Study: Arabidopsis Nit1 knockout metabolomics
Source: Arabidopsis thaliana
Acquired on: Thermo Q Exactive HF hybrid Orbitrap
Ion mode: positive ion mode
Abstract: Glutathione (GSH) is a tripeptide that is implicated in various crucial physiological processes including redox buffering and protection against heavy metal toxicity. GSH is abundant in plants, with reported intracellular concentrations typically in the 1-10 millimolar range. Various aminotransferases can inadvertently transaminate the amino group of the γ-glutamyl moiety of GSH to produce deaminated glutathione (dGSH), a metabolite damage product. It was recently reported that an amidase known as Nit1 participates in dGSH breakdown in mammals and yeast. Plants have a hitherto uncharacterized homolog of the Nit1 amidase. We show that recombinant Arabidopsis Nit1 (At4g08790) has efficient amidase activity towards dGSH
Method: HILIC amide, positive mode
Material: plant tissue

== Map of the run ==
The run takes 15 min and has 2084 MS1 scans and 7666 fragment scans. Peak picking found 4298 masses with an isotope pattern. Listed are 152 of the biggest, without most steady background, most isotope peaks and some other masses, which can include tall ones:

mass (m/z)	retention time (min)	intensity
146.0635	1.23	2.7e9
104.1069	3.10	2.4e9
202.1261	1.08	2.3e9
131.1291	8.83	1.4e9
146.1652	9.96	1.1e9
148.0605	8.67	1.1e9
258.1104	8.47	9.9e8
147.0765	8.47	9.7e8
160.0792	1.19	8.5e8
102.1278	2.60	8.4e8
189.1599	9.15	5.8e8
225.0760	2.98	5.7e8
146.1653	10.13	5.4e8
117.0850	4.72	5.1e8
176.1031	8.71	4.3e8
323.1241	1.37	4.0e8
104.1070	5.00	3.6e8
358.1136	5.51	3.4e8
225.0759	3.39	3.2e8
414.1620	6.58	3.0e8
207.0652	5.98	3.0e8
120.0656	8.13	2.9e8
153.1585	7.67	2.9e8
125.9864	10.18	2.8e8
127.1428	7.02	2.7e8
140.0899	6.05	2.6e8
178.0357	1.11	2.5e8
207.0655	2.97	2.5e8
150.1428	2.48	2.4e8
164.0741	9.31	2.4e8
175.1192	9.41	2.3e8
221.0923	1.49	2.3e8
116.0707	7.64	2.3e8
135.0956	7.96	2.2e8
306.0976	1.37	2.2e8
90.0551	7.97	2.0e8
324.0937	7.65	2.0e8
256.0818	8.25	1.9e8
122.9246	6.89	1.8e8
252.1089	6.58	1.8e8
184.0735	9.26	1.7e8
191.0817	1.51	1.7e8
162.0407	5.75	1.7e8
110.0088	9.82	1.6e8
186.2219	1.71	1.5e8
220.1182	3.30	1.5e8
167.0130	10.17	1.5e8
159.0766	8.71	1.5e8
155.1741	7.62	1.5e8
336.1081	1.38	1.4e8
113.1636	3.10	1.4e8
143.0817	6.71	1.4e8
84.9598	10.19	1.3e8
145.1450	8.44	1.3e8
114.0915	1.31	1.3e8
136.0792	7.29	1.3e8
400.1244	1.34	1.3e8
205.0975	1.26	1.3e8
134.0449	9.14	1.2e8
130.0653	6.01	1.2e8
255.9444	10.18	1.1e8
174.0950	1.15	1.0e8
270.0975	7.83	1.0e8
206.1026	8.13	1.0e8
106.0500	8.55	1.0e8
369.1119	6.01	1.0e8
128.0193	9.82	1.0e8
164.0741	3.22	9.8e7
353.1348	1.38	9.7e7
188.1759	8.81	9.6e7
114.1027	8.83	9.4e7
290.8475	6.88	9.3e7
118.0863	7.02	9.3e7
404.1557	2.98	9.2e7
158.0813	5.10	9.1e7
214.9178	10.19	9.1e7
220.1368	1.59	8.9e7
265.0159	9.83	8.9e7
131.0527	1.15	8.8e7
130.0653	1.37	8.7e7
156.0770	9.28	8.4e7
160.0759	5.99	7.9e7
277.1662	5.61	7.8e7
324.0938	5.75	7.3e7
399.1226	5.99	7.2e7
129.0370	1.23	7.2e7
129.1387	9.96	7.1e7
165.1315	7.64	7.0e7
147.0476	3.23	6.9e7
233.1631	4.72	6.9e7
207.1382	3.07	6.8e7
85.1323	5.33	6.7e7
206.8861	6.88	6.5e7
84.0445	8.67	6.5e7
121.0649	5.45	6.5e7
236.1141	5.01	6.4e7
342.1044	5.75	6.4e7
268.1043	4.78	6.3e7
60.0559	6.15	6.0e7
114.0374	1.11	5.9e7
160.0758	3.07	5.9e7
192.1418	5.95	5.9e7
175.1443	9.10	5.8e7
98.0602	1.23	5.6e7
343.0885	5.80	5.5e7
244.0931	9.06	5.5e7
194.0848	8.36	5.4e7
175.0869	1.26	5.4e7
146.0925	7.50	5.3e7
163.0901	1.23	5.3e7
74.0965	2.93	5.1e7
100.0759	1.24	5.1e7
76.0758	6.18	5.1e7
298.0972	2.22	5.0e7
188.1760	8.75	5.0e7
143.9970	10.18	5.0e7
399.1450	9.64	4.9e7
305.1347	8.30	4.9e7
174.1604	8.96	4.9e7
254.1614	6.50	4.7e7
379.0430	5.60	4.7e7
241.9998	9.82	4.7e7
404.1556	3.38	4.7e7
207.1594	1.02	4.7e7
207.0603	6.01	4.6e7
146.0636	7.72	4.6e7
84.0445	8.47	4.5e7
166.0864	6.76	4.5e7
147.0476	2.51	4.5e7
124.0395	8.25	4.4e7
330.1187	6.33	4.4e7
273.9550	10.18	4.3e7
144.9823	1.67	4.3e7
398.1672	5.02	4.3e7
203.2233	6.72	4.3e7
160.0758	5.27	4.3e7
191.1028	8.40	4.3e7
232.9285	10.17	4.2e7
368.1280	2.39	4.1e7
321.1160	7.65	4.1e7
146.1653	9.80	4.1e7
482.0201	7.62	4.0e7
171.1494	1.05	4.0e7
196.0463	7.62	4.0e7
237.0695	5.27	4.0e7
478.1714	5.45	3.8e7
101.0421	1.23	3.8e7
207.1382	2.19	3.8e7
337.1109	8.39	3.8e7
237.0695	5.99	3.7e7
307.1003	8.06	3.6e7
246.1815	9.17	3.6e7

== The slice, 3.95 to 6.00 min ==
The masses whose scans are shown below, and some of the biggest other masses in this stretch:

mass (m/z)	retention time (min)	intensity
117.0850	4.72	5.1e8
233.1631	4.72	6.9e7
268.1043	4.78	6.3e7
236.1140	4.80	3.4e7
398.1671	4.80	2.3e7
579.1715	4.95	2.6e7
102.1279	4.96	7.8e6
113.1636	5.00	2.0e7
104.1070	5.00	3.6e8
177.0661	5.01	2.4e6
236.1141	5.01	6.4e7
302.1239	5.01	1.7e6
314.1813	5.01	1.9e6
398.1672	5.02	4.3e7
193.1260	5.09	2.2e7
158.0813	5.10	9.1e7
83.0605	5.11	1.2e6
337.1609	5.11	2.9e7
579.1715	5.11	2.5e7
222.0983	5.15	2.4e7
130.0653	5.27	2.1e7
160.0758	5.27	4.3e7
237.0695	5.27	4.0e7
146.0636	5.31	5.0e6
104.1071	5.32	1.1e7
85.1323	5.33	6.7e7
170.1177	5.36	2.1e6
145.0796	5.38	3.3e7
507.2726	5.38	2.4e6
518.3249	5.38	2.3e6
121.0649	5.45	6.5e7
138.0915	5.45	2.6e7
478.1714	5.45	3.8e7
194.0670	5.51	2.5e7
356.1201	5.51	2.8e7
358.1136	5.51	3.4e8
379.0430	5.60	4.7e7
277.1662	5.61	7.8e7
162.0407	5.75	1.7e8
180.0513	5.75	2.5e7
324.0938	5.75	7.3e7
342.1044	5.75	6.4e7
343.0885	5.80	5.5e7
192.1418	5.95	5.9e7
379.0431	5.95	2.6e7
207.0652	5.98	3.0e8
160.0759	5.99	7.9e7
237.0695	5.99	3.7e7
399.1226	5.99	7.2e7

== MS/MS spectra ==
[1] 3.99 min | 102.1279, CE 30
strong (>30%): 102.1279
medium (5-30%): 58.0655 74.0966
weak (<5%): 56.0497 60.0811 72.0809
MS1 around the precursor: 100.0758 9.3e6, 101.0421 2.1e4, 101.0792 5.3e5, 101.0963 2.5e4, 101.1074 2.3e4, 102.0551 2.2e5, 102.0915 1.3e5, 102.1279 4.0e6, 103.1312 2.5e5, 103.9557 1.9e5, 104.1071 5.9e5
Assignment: Ion C6H16N+, likely [M+H]+ of C6H15N; structure open.
Peak formulas, by exact mass: 102.1279: C6H16N+ precursor; 74.0966: C4H12N+ (C2H4 lost); 72.0809: C4H10N+ (C2H6 lost); 60.0811: C3H10N+ (C3H6 lost); 58.0655: C3H8N+ (C3H8 lost)
Candidates for C6H15N [M+H]+, with the chance of each: Triethylamine, CCN(CC)CC: 0.45; something else: 0.55

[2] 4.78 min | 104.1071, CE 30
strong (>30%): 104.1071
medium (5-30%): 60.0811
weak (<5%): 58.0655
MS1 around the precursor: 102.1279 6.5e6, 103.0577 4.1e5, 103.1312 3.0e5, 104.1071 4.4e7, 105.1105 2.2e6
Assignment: [M]+ of C5H14NO: Choline, C[N+](C)(C)CCO.
Peak formulas, by exact mass: 104.1071: C5H14NO+ precursor; 60.0811: C3H10N+ protonated trimethylamine; 58.0655: C3H8N+ dimethyliminium
Candidates for C5H14NO [M]+, with the chance of each: Choline, C[N+](C)(C)CCO: 0.93; something else: 0.07

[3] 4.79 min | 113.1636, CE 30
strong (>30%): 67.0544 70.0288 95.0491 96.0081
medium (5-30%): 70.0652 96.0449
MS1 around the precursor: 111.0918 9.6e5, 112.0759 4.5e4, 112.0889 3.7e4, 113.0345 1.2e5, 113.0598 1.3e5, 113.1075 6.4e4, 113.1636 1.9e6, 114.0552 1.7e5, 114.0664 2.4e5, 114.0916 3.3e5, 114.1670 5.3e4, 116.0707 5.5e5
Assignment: No confident formula. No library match.

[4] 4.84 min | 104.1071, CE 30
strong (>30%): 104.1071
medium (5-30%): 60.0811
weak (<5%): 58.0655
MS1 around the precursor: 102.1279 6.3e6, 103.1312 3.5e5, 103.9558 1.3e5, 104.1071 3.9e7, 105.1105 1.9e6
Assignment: [M]+ of C5H14NO: Choline, C[N+](C)(C)CCO.
Peak formulas, by exact mass: 104.1071: C5H14NO+ precursor; 60.0811: C3H10N+ protonated trimethylamine; 58.0655: C3H8N+ dimethyliminium
Candidates for C5H14NO [M]+, with the chance of each: Choline, C[N+](C)(C)CCO: 0.93; something else: 0.07

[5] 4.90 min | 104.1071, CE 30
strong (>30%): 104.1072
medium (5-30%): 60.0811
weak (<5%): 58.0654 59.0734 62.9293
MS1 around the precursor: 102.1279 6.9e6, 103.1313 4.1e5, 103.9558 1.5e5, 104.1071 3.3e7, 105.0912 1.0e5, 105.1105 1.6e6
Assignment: [M]+ of C5H14NO: Choline, C[N+](C)(C)CCO.
Peak formulas, by exact mass: 104.1072: C5H14NO+ precursor; 60.0811: C3H10N+ protonated trimethylamine; 58.0654: C3H8N+ dimethyliminium
Candidates for C5H14NO [M]+, with the chance of each: Choline, C[N+](C)(C)CCO: 0.93; something else: 0.07

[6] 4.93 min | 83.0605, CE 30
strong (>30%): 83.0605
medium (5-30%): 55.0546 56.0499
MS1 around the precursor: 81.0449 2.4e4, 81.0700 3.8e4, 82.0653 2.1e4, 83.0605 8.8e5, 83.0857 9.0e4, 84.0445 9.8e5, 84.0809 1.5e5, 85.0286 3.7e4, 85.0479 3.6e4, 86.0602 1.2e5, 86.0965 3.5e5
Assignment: Ion C4H7N2+, likely [M+H]+ of C4H6N2; structure open.
Peak formulas, by exact mass: 83.0605: C4H7N2+ precursor; 56.0499: C3H6N+ (HCN lost)
Candidates for C4H6N2 [M+H]+, with the chance of each: Fomepizole, Cc1cn[nH]c1: 0.09; 4-methylimidazole, Cc1cnc[nH]1: 0.05; N-methylpyrazole, Cn1cccn1: 0.04; 5-methyl-1H-pyrazole, Cc1ccn[nH]1: 0.03; 1-Methylimidazole, Cn1ccnc1: 0.03; something else: 0.76

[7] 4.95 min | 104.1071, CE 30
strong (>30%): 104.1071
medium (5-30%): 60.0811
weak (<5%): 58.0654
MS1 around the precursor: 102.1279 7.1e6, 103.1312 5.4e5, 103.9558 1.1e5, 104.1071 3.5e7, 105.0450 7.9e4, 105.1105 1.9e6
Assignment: [M]+ of C5H14NO: Choline, C[N+](C)(C)CCO.
Peak formulas, by exact mass: 104.1071: C5H14NO+ precursor; 60.0811: C3H10N+ protonated trimethylamine; 58.0654: C3H8N+ dimethyliminium
Candidates for C5H14NO [M]+, with the chance of each: Choline, C[N+](C)(C)CCO: 0.93; something else: 0.07

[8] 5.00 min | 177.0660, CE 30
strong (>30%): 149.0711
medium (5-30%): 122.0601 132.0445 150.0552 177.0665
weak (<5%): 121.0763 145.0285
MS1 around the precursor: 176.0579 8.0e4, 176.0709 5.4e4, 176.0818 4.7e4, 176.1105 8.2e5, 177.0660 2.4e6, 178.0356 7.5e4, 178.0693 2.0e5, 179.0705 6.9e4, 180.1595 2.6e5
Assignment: Ion C9H9N2O2+, likely [M+H]+ of C9H8N2O2; structure open. Class: Indoles and derivatives.
Peak formulas, by exact mass: 177.0665: C9H9N2O2+ precursor; 150.0552: C8H8NO2+ (HCN lost); 149.0711: C8H9N2O+ (CO lost); 132.0445: C8H6NO+ (CH3NO lost); 122.0601: C7H8NO+ (C2HNO lost)
Candidates for C9H8N2O2 [M+H]+, with the chance of each: N-(5-hydroxy-1H-indol-3-yl)formamide, O=CNc1c[nH]c2ccc(O)cc12: 0.48; N-(4-hydroxy-1H-indol-3-yl)formamide, O=CNc1c[nH]c2cccc(O)c12: 0.04; something else: 0.48

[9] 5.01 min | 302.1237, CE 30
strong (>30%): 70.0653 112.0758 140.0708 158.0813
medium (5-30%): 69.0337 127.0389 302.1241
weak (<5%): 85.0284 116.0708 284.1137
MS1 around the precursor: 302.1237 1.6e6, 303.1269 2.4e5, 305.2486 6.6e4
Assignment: Ion formula C13H20NO7+; adduct and structure open.
Peak formulas, by exact mass: 302.1241: C13H20NO7+ precursor; 158.0813: C7H12NO3+; 140.0708: C7H10NO2+; 127.0389: C6H7O3+; 112.0758: C6H10NO+; 70.0653: C4H8N+; 69.0337: C4H5O+

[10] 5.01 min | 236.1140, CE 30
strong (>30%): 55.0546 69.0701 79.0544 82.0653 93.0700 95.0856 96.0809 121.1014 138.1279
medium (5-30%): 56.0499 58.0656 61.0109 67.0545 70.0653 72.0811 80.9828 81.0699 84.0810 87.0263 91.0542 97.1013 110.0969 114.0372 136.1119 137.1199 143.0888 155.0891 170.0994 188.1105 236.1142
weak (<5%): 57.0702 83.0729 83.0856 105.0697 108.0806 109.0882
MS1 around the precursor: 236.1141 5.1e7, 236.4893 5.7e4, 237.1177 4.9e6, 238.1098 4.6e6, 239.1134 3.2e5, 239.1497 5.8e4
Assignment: Best ion formula, uncertain: C10H22NOS2+.
Peak formulas, by exact mass: 236.1142: C10H22NOS2+ precursor; 188.1105: C9H18NOS+ (CH4S lost); 170.0994: C9H16NS+; 155.0891: C9H15S+; 143.0888: C8H15S+ (C2H7NOS lost); 138.1279: C9H16N+; 136.1119: C9H14N+; 121.1014: C9H13+; 114.0372: C5H8NS+; 110.0969: C7H12N+; 108.0806: C7H10N+; 105.0697: C8H9+; 97.1013: C7H13+; 96.0809: C6H10N+; 95.0856: C7H11+; 93.0700: C7H9+; 91.0542: C7H7+; 87.0263: C4H7S+; 84.0810: C5H10N+; 83.0856: C6H11+; 82.0653: C5H8N+; 81.0699: C6H9+; 80.9828: CH5S2+; 79.0544: C6H7+; 72.0811: C4H10N+; 70.0653: C4H8N+; 69.0701: C5H9+; 67.0545: C5H7+; 61.0109: C2H5S+; 58.0656: C3H8N+; 57.0702: C4H9+; 56.0499: C3H6N+; 55.0546: C4H7+

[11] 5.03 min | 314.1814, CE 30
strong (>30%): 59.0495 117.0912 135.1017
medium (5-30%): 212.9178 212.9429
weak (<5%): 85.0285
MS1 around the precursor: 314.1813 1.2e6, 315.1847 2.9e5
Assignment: Ion C12H28NO8+, likely [M+NH4]+ of C12H24O8; structure open.
Peak formulas, by exact mass: 135.1017: C6H15O3+; 117.0912: C6H13O2+; 85.0285: C4H5O2+; 59.0495: C3H7O+

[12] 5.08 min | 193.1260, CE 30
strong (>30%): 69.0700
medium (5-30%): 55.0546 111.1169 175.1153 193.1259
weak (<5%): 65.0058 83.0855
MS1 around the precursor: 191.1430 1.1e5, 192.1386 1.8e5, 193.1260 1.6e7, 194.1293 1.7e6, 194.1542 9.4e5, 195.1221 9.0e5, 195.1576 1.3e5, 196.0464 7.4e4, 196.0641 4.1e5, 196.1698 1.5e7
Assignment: Ion formula C9H21O2S+; adduct and structure open.
Peak formulas, by exact mass: 193.1259: C9H21O2S+ precursor; 175.1153: C9H19OS+ (H2O lost); 111.1169: C8H15+; 69.0700: C5H9+; 55.0546: C4H7+

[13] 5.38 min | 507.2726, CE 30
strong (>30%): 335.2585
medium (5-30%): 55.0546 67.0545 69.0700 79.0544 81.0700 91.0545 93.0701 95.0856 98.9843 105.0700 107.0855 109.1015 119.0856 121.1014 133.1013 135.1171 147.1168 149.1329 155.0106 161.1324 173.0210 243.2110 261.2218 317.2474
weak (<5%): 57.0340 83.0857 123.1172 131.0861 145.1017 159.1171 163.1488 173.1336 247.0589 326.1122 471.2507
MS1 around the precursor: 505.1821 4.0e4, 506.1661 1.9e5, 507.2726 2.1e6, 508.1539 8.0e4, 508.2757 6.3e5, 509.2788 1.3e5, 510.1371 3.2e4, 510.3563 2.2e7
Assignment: Lipid LPG 18:3 (C24H43O9P, [M+H]+); chains and positions are not fixed.
Peak formulas, by exact mass: 335.2585: C21H35O3+; 317.2474: C21H33O2+; 261.2218: C18H29O+; 243.2110: C18H27+; 173.0210: C3H10O6P+; 161.1324: C12H17+; 155.0106: C3H8O5P+; 149.1329: C11H17+; 147.1168: C11H15+; 135.1171: C10H15+; 133.1013: C10H13+; 123.1172: C9H15+; 121.1014: C9H13+; 119.0856: C9H11+; 109.1015: C8H13+; 107.0855: C8H11+; 105.0700: C8H9+; 98.9843: H4O4P+; 95.0856: C7H11+; 93.0701: C7H9+; 91.0545: C7H7+; 83.0857: C6H11+; 81.0700: C6H9+; 79.0544: C6H7+; 69.0700: C5H9+; 67.0545: C5H7+; 55.0546: C4H7+

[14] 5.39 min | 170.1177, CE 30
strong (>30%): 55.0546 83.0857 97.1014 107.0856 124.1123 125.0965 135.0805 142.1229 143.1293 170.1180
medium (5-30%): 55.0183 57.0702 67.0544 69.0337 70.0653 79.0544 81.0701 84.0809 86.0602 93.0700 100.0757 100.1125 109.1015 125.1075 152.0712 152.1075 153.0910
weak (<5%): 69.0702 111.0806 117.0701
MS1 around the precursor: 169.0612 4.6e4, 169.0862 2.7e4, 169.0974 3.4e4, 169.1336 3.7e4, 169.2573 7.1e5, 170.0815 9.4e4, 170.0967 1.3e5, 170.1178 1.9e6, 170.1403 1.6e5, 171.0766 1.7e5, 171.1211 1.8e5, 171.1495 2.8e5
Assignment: Ion formula C9H16NO2+; adduct and structure open.
Peak formulas, by exact mass: 170.1180: C9H16NO2+ precursor; 153.0910: C9H13O2+ (NH3 lost); 152.1075: C9H14NO+ (H2O lost); 142.1229: C8H16NO+ (CO lost); 135.0805: C9H11O+ (H2O + NH3 lost); 125.0965: C8H13O+ (CH3NO lost); 124.1123: C8H14N+ (CH2O2 lost); 117.0701: C9H9+ (2 H2O + NH3 lost); 111.0806: C7H11O+ (C2H5NO lost); 109.1015: C8H13+ (CH3NO2 lost); 107.0856: C8H11+ (CH5NO2 lost); 100.1125: C6H14N+ (C3H2O2 lost); 100.0757: C5H10NO+ (C4H6O lost); 97.1014: C7H13+ (C2H3NO2 lost); 93.0700: C7H9+ (C2H7NO2 lost); 86.0602: C4H8NO+ (C5H8O lost); 84.0809: C5H10N+ (C4H6O2 lost); 83.0857: C6H11+ (C3H5NO2 lost); 81.0701: C6H9+ (C3H7NO2 lost); 79.0544: C6H7+ (C3H9NO2 lost); 70.0653: C4H8N+; 69.0702: C5H9+; 69.0337: C4H5O+; 67.0544: C5H7+; 57.0702: C4H9+; 55.0546: C4H7+; 55.0183: C3H3O+

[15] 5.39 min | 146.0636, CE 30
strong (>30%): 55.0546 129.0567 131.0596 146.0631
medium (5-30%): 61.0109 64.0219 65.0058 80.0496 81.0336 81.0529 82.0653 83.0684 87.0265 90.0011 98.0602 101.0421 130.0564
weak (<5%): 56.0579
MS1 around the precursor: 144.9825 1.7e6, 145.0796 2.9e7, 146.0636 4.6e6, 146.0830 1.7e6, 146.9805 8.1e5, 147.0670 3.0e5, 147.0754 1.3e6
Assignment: Ion formula C6H12NOS+; adduct and structure open.
Peak formulas, by exact mass: 146.0631: C6H12NOS+ precursor; 101.0421: C5H9S+ (CH3NO lost); 98.0602: C5H8NO+ (CH4S lost); 90.0011: C2H4NOS+ (C4H8 lost); 87.0265: C4H7S+ (C2H5NO lost); 82.0653: C5H8N+ (CH4OS lost); 81.0336: C5H5O+; 80.0496: C5H6N+; 65.0058: CH5OS+ (C5H7N lost); 64.0219: CH6NS+ (C5H6O lost); 61.0109: C2H5S+ (C4H7NO lost); 55.0546: C4H7+ (C2H5NOS lost)
Candidates for C6H11NOS [M+H]+, with the chance of each: 5-methylsulfinylpentyl nitrile, C[S+]([O-])CCCCC#N: 0.32; 5,5-dimethyl-3-methylsulfanyl-4H-1,2-oxazole, CSC1=NOC(C)(C)C1: 0.08; something else: 0.60

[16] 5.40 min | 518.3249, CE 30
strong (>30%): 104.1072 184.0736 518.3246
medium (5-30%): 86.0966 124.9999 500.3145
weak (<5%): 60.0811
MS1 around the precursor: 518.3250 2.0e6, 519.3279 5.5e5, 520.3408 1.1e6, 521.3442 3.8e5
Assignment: Lipid: LPC 18:3 (C26H48NO7P, [M+H]+).
Peak formulas, by exact mass: 518.3246: C26H49NO7P+ precursor; 500.3145: C26H47NO6P+ (H2O lost); 184.0736: C5H15NO4P+; 124.9999: C2H6O4P+; 104.1072: C5H14NO+; 86.0966: C5H12N+; 60.0811: C3H10N+

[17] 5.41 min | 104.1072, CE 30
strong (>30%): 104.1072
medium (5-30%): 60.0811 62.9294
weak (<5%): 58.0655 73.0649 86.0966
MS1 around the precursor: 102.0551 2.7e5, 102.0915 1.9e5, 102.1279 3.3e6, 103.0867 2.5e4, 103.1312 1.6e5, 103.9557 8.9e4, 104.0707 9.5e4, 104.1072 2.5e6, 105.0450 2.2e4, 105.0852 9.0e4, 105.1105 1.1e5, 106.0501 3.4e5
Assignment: Ion formula C5H14NO+; adduct and structure open. Class: Organonitrogen compounds. Possibly formed in the source.
Peak formulas, by exact mass: 104.1072: C5H14NO+ precursor; 73.0649: C4H9O+ (CH5N lost); 60.0811: C3H10N+ (C2H4O lost); 58.0655: C3H8N+ (C2H6O lost)

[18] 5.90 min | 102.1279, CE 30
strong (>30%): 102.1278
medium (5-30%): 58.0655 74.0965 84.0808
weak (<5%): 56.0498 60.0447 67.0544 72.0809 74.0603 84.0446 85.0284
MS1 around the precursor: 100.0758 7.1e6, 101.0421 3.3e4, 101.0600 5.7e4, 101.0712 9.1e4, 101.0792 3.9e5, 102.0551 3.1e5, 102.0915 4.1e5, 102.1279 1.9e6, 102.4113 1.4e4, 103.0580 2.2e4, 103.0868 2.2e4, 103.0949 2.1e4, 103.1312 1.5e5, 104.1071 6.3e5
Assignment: Tentatively Triethylamine, CCN(CC)CC (C6H15N, [M+H]+). Class: Organonitrogen compounds.
Peak formulas, by exact mass: 102.1278: C6H16N+ precursor; 74.0965: C4H12N+ (C2H4 lost); 72.0809: C4H10N+ (C2H6 lost); 58.0655: C3H8N+ (C3H8 lost)
Candidates for C6H15N [M+H]+, with the chance of each: Triethylamine, CCN(CC)CC: 0.52; something else: 0.48

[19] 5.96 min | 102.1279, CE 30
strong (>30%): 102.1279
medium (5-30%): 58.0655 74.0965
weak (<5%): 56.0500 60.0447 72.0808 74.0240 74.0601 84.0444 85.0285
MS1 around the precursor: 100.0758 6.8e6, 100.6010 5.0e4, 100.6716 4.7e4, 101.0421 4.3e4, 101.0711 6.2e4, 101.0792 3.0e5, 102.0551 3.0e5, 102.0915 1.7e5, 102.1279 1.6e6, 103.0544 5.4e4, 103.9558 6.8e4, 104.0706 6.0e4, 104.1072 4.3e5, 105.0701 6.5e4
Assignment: Ion C6H16N+, likely [M+H]+ of C6H15N; structure open.
Peak formulas, by exact mass: 102.1279: C6H16N+ precursor; 74.0965: C4H12N+ (C2H4 lost); 72.0808: C4H10N+ (C2H6 lost); 58.0655: C3H8N+ (C3H8 lost)
Candidates for C6H15N [M+H]+, with the chance of each: Triethylamine, CCN(CC)CC: 0.42; something else: 0.58

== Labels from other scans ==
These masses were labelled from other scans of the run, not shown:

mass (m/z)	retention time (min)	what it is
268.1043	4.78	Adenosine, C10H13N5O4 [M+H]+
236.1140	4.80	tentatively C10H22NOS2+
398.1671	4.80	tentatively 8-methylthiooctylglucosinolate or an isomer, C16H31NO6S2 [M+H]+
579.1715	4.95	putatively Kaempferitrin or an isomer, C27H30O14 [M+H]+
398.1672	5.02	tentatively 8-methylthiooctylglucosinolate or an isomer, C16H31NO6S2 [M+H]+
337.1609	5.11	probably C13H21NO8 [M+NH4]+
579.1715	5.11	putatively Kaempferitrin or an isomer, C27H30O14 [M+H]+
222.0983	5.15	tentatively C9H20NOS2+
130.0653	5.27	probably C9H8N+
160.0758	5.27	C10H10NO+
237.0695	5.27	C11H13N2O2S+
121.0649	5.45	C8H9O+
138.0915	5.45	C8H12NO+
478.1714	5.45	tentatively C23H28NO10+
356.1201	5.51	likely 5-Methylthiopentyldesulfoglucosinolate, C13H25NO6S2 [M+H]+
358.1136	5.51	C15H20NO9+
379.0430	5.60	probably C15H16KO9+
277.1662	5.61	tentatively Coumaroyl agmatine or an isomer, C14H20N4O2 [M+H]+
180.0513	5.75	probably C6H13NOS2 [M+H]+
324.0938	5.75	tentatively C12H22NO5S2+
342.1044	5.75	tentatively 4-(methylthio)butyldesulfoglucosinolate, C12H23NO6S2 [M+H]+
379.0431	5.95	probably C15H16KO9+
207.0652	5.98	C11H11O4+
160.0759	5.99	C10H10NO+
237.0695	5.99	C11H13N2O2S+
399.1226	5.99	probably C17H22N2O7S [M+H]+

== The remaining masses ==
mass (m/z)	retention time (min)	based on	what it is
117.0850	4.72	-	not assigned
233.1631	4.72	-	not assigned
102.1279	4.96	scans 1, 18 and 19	tentatively Triethylamine, C6H15N [M+H]+, usually a lab contaminant
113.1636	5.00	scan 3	not assigned
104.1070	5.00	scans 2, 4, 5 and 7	Choline, C5H14NO [M]+
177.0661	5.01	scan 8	probably C9H8N2O2 [M+H]+
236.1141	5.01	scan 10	tentatively C10H22NOS2+
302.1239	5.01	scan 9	C13H20NO7+
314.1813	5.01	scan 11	probably C12H24O8 [M+NH4]+
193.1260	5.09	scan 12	C9H21O2S+
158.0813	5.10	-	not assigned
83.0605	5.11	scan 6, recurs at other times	probably C4H6N2 [M+H]+ (perhaps background, or a peak's tail)
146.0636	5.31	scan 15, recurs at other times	C6H12NOS+ (perhaps background, or a peak's tail)
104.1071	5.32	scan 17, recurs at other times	C5H14NO+ (perhaps background, or a peak's tail)
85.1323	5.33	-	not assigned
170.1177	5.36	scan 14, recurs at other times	C9H16NO2+ (perhaps background, or a peak's tail)
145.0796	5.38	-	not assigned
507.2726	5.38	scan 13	LPG 18:3, C24H43O9P [M+H]+
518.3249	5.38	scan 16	LPC 18:3, C26H48NO7P [M+H]+
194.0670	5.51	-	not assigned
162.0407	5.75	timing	probably [M+H-H2O]+ of the molecule that gives 180.0513 (C6H13NOS2)
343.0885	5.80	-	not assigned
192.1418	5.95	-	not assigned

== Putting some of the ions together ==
- At 5.75 min, 2 masses probably come from one molecule, C6H13NOS2: 180.0513 [M+H]+ and 162.0407 [M+H-H2O]+.